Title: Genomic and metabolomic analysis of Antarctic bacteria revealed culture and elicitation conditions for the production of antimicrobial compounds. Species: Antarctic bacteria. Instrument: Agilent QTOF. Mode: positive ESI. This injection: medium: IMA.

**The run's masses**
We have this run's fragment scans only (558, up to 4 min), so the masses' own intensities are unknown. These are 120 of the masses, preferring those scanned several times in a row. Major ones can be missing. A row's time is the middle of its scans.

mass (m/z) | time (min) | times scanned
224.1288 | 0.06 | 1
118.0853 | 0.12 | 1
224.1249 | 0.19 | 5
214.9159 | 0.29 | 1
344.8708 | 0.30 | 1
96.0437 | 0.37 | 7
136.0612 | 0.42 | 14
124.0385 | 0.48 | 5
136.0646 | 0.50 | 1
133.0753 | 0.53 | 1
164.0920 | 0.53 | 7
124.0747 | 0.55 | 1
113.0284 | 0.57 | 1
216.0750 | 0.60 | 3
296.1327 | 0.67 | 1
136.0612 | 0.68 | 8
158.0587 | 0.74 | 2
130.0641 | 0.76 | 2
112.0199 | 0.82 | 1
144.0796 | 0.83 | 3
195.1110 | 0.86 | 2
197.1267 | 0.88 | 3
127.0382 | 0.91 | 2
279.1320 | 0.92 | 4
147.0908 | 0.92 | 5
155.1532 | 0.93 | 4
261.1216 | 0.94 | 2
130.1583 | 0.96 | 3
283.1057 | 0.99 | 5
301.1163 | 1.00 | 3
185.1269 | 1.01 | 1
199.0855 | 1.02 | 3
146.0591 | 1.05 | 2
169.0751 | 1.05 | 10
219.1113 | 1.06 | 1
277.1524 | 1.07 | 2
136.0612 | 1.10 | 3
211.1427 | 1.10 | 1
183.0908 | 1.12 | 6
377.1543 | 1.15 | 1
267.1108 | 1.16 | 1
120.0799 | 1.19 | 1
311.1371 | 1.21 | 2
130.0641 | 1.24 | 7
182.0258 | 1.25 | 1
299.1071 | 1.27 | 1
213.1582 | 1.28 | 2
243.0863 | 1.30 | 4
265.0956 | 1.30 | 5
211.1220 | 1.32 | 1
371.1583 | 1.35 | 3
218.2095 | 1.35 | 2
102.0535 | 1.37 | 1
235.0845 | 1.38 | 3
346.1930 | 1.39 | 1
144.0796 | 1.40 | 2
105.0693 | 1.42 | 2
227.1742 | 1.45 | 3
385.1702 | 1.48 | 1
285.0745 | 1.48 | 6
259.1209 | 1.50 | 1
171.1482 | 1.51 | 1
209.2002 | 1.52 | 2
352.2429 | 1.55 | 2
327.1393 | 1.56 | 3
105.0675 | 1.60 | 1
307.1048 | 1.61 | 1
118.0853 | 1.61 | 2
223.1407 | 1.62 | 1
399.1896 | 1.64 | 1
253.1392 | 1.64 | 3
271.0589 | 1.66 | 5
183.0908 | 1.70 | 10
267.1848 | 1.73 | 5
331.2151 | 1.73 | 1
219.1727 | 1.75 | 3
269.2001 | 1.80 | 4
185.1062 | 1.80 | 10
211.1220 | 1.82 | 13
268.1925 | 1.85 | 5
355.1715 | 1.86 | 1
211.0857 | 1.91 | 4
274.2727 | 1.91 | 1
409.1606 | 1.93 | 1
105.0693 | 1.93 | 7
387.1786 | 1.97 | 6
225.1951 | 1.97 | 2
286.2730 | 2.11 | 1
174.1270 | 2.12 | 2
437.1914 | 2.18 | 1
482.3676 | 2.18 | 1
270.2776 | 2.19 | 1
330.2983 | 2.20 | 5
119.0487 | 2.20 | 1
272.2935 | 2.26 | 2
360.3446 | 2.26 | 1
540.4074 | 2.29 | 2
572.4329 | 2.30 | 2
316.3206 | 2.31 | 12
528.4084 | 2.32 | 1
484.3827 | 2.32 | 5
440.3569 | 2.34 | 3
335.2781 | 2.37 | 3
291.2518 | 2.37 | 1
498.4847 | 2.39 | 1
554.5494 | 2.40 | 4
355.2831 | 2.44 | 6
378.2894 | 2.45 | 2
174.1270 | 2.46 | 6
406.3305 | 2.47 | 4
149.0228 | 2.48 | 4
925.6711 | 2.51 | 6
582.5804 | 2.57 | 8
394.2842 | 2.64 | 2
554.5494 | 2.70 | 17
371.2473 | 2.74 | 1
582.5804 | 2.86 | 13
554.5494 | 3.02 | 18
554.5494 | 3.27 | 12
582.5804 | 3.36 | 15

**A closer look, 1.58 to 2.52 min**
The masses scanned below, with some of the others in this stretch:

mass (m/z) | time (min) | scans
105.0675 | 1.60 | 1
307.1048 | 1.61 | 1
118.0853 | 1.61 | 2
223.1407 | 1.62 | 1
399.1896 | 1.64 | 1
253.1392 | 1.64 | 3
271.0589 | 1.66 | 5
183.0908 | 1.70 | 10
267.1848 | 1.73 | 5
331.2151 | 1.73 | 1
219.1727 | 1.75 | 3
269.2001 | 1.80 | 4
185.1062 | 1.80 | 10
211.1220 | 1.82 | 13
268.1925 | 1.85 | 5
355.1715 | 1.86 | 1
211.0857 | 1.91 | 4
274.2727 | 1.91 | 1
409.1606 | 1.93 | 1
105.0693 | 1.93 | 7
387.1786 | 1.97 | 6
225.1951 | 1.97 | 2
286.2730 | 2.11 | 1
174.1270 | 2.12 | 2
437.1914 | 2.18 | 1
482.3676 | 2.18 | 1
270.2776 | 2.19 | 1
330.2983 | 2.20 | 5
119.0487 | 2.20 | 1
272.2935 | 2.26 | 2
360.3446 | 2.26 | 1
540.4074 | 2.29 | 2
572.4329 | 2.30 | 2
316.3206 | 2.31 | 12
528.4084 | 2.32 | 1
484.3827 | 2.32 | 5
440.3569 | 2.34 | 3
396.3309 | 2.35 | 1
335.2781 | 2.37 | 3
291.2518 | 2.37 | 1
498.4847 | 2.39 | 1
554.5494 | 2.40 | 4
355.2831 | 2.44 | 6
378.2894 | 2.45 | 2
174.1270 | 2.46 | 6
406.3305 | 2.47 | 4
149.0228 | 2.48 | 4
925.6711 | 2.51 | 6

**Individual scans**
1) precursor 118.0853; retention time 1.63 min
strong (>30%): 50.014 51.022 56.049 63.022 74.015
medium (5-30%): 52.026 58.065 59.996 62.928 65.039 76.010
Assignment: Ion formula C5H12NO2+; adduct and structure open.
Peaks: 65.039 C5H5+ | 58.065 C3H8N+ | 56.049 C3H6N+ | 51.022 C4H3+

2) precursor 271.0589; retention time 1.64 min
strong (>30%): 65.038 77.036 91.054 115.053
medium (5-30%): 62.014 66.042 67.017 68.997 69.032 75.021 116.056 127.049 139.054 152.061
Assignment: Ion formula C15H11O5+; adduct and structure open.
Peaks: 139.054 C11H7+ | 115.053 C9H7+ | 91.054 C7H7+ | 69.032 C4H5O+ | 68.997 C3HO2+ | 67.017 C4H3O+ | 65.038 C5H5+

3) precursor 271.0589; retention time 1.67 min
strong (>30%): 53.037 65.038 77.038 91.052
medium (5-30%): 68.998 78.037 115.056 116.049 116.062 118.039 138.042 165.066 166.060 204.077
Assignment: Ion formula C15H11O5+; adduct and structure open. Much of the strong signal is not assigned to this ion.

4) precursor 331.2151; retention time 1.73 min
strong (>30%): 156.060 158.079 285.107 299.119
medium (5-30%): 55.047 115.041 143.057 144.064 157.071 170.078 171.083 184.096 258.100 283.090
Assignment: Best ion formula, uncertain: C23H27N2+. A better scan would help confirm this. Much of the strong signal is not assigned to this ion.

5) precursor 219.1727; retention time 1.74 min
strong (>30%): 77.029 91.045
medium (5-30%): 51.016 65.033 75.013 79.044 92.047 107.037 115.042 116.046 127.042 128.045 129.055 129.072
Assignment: Ion formula C15H23O+; adduct and structure open. A better scan would help confirm this. Much of the strong signal is not assigned to this ion.

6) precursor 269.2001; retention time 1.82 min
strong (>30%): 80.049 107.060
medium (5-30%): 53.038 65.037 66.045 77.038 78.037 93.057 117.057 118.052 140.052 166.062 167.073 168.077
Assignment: Likely 6PPD, CC(C)CC(C)Nc1ccc(Nc2ccccc2)cc1 (C18H24N2, [M+H]+).
Peaks: 107.060 C6H7N2+ | 80.049 C5H6N+ | 77.038 C6H5+ phenyl | 65.037 C5H5+ | 53.038 C4H5+
Structure candidates for C18H24N2 [M+H]+, most likely first: 6PPD, CC(C)CC(C)Nc1ccc(Nc2ccccc2)cc1 86% | 4-N-hexan-2-yl-1-N-phenylbenzene-1,4-diamine, CCCCC(C)Nc1ccc(Nc2ccccc2)cc1 4% | none of these 10%

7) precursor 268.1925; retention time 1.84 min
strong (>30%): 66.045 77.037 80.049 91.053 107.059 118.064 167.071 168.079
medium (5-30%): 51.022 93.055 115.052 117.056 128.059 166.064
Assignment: Fragments with one fitting formula: 80.049 C5H6N+. No confident formula. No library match.

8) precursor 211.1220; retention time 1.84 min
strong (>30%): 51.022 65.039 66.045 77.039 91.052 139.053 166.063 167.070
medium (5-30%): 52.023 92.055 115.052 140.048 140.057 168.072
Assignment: Ion C14H15N2+, likely [M+H]+ of C14H14N2; structure open. A better scan would help confirm this.
Peaks: 140.048 C10H6N+ | 139.053 C11H7+ | 77.039 C6H5+ | 65.039 C5H5+ | 51.022 C4H3+

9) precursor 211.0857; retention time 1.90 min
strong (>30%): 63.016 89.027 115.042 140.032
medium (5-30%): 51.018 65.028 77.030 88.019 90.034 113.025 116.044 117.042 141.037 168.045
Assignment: Best ion formula, uncertain: C13H11N2O+. A better scan would help confirm this.

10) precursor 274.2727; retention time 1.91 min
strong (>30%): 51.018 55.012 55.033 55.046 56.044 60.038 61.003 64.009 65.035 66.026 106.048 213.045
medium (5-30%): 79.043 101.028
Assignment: Best ion formula, uncertain: C16H36NO2+. A better scan would help confirm this. Much of the strong signal is not assigned to this ion.

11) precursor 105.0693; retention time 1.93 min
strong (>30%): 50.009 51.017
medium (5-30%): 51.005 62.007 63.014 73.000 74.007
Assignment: Ion formula C8H9+; adduct and structure open. Much of the strong signal is not assigned to this ion.

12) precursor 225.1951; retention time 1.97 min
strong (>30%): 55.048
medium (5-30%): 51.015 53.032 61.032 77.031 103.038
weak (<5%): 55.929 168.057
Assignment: Best ion formula, uncertain: C13H25N2O+. A better scan would help confirm this. Much of the strong signal is not assigned to this ion.

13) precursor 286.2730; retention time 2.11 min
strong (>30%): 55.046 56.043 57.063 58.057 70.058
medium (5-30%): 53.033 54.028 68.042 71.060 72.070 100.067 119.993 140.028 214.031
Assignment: Best ion formula, uncertain: C17H36NO2+. Much of the strong signal is not assigned to this ion.

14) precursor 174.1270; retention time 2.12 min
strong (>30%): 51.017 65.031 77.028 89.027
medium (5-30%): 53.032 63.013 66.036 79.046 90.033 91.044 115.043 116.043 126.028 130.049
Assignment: Best ion formula, uncertain: C12H16N+. Much of the strong signal is not assigned to this ion.

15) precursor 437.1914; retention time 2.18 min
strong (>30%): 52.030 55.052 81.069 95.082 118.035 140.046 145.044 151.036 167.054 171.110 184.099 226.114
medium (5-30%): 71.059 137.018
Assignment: Best ion formula, uncertain: C24H30NaO6+. A better scan would help confirm this.
Peaks: 167.054 C5H11O6+ | 151.036 C6H8NaO3+ | 81.069 C6H9+ | 55.052 C4H7+
Structure candidates for C24H30O6 [M+Na]+, most likely first: Eplerenone, COC(=O)C1CC2=CC(=O)CCC2(C)C23OC2CC2(C)C(CCC24CCC(=O)O4)C13 24% | none of these 76%

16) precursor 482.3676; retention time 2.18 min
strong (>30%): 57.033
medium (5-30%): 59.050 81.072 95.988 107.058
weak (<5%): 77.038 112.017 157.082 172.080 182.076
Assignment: Fragments with one fitting formula: 59.050 C3H7O+, 57.033 C3H5O+. No confident formula. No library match.

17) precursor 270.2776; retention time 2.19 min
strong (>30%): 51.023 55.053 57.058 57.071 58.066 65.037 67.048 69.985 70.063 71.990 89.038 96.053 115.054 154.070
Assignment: Ion formula C17H36NO+; adduct and structure open. A better scan would help confirm this. Much of the strong signal is not assigned to this ion.

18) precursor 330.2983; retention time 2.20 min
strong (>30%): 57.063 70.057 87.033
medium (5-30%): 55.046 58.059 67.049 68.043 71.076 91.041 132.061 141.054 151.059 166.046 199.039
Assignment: Best ion formula, uncertain: C19H40NO3+. A better scan would help confirm this. Much of the strong signal is not assigned to this ion.

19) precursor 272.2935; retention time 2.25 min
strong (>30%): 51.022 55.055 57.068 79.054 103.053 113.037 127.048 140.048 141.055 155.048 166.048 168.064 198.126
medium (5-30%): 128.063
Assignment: Best ion formula, uncertain: C17H38NO+. A better scan would help confirm this. Much of the strong signal is not assigned to this ion.

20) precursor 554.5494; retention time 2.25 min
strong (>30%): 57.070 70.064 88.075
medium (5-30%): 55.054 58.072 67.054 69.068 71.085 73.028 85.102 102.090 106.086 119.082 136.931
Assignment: Best ion formula, uncertain: C35H72NO3+.
Peaks: 85.102 C6H13+ | 73.028 C3H5O2+ | 71.085 C5H11+ | 67.054 C5H7+ | 57.070 C4H9+ | 55.054 C4H7+

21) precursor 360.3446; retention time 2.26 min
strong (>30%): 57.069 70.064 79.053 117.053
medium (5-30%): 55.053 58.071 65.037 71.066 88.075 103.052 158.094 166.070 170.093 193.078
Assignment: Fragments with one fitting formula: 117.053 C5H9O3+, 88.075 C4H10NO+, 70.064 C4H8N+, 57.069 C4H9+, 55.053 C4H7+. Commonly read as 70.064 (proline immonium), though other structures fit. Candidate ion formulas, none certain: C21H46NO3+, score 0.42. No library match.

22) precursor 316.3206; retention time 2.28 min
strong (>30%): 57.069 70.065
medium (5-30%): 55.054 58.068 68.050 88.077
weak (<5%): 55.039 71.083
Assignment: [M+H]+ of C19H41NO2; a weak lead is 2-[2-hydroxyethyl(pentadecyl)amino]ethanol, CCCCCCCCCCCCCCCN(CCO)CCO or something close to it. Class: Organonitrogen compounds.
Peaks: 70.065 C4H8N+ | 68.050 C4H6N+ | 57.069 C4H9+ | 55.054 C4H7+

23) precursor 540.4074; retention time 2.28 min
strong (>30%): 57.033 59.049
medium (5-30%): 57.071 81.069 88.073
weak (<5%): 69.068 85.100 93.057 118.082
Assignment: Best ion formula, uncertain: C27H58NO9+.
Peaks: 85.100 C6H13+ | 81.069 C6H9+ | 69.068 C5H9+ | 59.049 C3H7O+ | 57.071 C4H9+ | 57.033 C3H5O+
Structure candidates for C27H54O9 [M+NH4]+, most likely first: C=CCOCC(C)OCC(C)OCC(C)OCC(C)OCC(C)OCC(C)OCC(C)OCC(C)O (in silico) 13% | none of these 87%

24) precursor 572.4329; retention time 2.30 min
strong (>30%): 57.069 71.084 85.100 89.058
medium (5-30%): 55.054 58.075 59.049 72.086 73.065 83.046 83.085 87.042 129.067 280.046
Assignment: [M+NH4]+ of C28H58O10; a weak lead is CCCCCCCCCCOCCOCCOCCOCCOCCOCCOCCOCCOCCO or something close to it.
Peaks: 89.058 C4H9O2+ | 85.100 C6H13+ | 83.085 C6H11+ | 73.065 C4H9O+ | 71.084 C5H11+ | 59.049 C3H7O+ | 57.069 C4H9+ | 55.054 C4H7+

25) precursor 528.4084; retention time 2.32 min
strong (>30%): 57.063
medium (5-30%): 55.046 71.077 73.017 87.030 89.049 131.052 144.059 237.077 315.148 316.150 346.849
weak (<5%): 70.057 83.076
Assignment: Best ion formula, uncertain: C26H58NO9+. A better scan would help confirm this. Much of the strong signal is not assigned to this ion.

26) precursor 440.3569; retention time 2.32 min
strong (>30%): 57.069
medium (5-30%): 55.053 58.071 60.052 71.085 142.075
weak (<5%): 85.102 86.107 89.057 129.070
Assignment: Ion C22H50NO7+, likely [M+NH4]+ of C22H46O7; structure open. Class: Organooxygen compounds.
Peaks: 129.070 C10H9+ | 85.102 C6H13+ | 71.085 C5H11+ | 57.069 C4H9+ | 55.053 C4H7+
Structure candidates for C22H46O7 [M+NH4]+, most likely first: CCCCCCCCCCOCCOCCOCCOCCOCCOCCO 50% | none of these 50%

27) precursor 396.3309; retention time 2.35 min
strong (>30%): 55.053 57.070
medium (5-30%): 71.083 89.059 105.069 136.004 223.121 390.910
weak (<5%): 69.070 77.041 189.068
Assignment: Best ion formula, uncertain: C20H46NO6+.
Peaks: 105.069 C8H9+ | 89.059 C4H9O2+ | 69.070 C5H9+ | 57.070 C4H9+ | 55.053 C4H7+
Structure candidates for C20H42O6 [M+NH4]+, most likely first: 2-[2-[2-[2-(2-decoxyethoxy)ethoxy]ethoxy]ethoxy]ethanol, CCCCCCCCCCOCCOCCOCCOCCOCCO 16% | CCCCC(CC)CCCOCCOCCOCCOCCOCCO 6% | CCCCCCC(C)CCOCCOCCOCCOCCOCCO 4% | none of these 74%

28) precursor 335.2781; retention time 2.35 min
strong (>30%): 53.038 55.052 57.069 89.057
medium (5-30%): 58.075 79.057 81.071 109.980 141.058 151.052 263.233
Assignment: [M+H]+ of C18H38O5; a weak lead is 2-[2-[2-(2-decoxyethoxy)ethoxy]ethoxy]ethanol, CCCCCCCCCCOCCOCCOCCOCCO or something close to it. A better scan would help confirm this.
Peaks: 57.069 C4H9+ | 53.038 C4H5+

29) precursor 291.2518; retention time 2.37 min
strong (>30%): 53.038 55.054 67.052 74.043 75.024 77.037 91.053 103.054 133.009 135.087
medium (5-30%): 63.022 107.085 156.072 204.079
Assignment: Best ion formula, uncertain: C16H35O4+. A better scan would help confirm this.
Peaks: 107.085 C8H11+ | 91.053 C7H7+ | 77.037 C6H5+ | 63.022 C5H3+ | 55.054 C4H7+ | 53.038 C4H5+

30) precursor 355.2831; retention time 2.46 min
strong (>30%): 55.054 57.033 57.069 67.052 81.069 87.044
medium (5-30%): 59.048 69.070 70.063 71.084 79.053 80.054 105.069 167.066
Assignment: Fragments with one fitting formula: 87.044 C4H7O2+, 71.084 C5H11+, 70.063 C4H8N+, 69.070 C5H9+, 59.048 C3H7O+, 57.069 C4H9+, 57.033 C3H5O+, 55.054 C4H7+. No confident formula. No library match.

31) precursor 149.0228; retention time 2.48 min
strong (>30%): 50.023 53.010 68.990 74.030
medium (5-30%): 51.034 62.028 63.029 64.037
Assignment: Best ion formula, uncertain: C8H5O3+. Much of the strong signal is not assigned to this ion.

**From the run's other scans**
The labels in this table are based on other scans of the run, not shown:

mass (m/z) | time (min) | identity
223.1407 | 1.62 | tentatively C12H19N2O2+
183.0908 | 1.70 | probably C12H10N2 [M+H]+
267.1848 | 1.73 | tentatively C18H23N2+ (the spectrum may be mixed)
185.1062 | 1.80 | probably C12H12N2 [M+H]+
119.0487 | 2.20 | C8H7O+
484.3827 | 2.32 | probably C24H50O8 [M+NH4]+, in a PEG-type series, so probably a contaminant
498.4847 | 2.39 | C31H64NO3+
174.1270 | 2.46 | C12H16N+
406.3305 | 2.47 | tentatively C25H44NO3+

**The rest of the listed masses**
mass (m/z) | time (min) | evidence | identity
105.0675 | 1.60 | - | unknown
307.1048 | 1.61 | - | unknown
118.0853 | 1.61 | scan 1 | C5H12NO2+
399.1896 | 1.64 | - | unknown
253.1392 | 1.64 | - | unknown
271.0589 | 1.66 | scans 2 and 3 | C15H11O5+
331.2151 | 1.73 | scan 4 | tentatively C23H27N2+ (the spectrum may be mixed)
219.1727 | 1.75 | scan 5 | probably C15H23O+ (the spectrum may be mixed)
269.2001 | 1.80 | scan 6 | likely 6PPD, C18H24N2 [M+H]+, usually a lab contaminant
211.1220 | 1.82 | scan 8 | probably C14H14N2 [M+H]+
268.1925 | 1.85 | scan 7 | unknown
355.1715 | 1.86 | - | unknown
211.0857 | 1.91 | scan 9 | tentatively C13H11N2O+
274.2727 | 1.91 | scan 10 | tentatively C16H36NO2+ (the spectrum may be mixed)
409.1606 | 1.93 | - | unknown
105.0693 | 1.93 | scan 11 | probably C8H9+ (the spectrum may be mixed)
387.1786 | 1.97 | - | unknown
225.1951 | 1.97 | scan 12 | tentatively C13H25N2O+ (the spectrum may be mixed)
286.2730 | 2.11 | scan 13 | tentatively C17H36NO2+ (the spectrum may be mixed)
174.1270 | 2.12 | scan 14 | tentatively C12H16N+ (the spectrum may be mixed)
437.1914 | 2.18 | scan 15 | tentatively C24H30NaO6+
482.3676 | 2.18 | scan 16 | unknown
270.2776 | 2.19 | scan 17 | probably C17H36NO+ (the spectrum may be mixed)
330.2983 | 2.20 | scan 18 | tentatively C19H40NO3+ (the spectrum may be mixed)
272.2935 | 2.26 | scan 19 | tentatively C17H38NO+ (the spectrum may be mixed)
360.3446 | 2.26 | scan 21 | unknown
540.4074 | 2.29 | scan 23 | tentatively C27H58NO9+
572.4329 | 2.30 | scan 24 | tentatively CCCCCCCCCCOCCOCCOCCOCCOCCOCCOCCOCCOCCO or an isomer, C28H58O10 [M+NH4]+, usually a lab contaminant
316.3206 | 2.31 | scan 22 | tentatively 2-[2-hydroxyethyl(pentadecyl)amino]ethanol or an isomer, C19H41NO2 [M+H]+, usually a lab contaminant
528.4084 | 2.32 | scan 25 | tentatively C26H58NO9+ (the spectrum may be mixed), in a PEG-type series, so probably a contaminant
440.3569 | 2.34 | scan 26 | probably C22H46O7 [M+NH4]+, in a PEG-type series, so probably a contaminant
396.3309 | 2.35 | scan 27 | tentatively C20H46NO6+, in a PEG-type series, so probably a contaminant
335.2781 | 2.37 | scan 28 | tentatively 2-[2-[2-(2-decoxyethoxy)ethoxy]ethoxy]ethanol or an isomer, C18H38O5 [M+H]+, usually a lab contaminant
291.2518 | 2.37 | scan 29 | tentatively C16H35O4+
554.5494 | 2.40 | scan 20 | tentatively C35H72NO3+
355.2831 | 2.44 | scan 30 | unknown
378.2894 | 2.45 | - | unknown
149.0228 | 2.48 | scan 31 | tentatively C8H5O3+ (the spectrum may be mixed)
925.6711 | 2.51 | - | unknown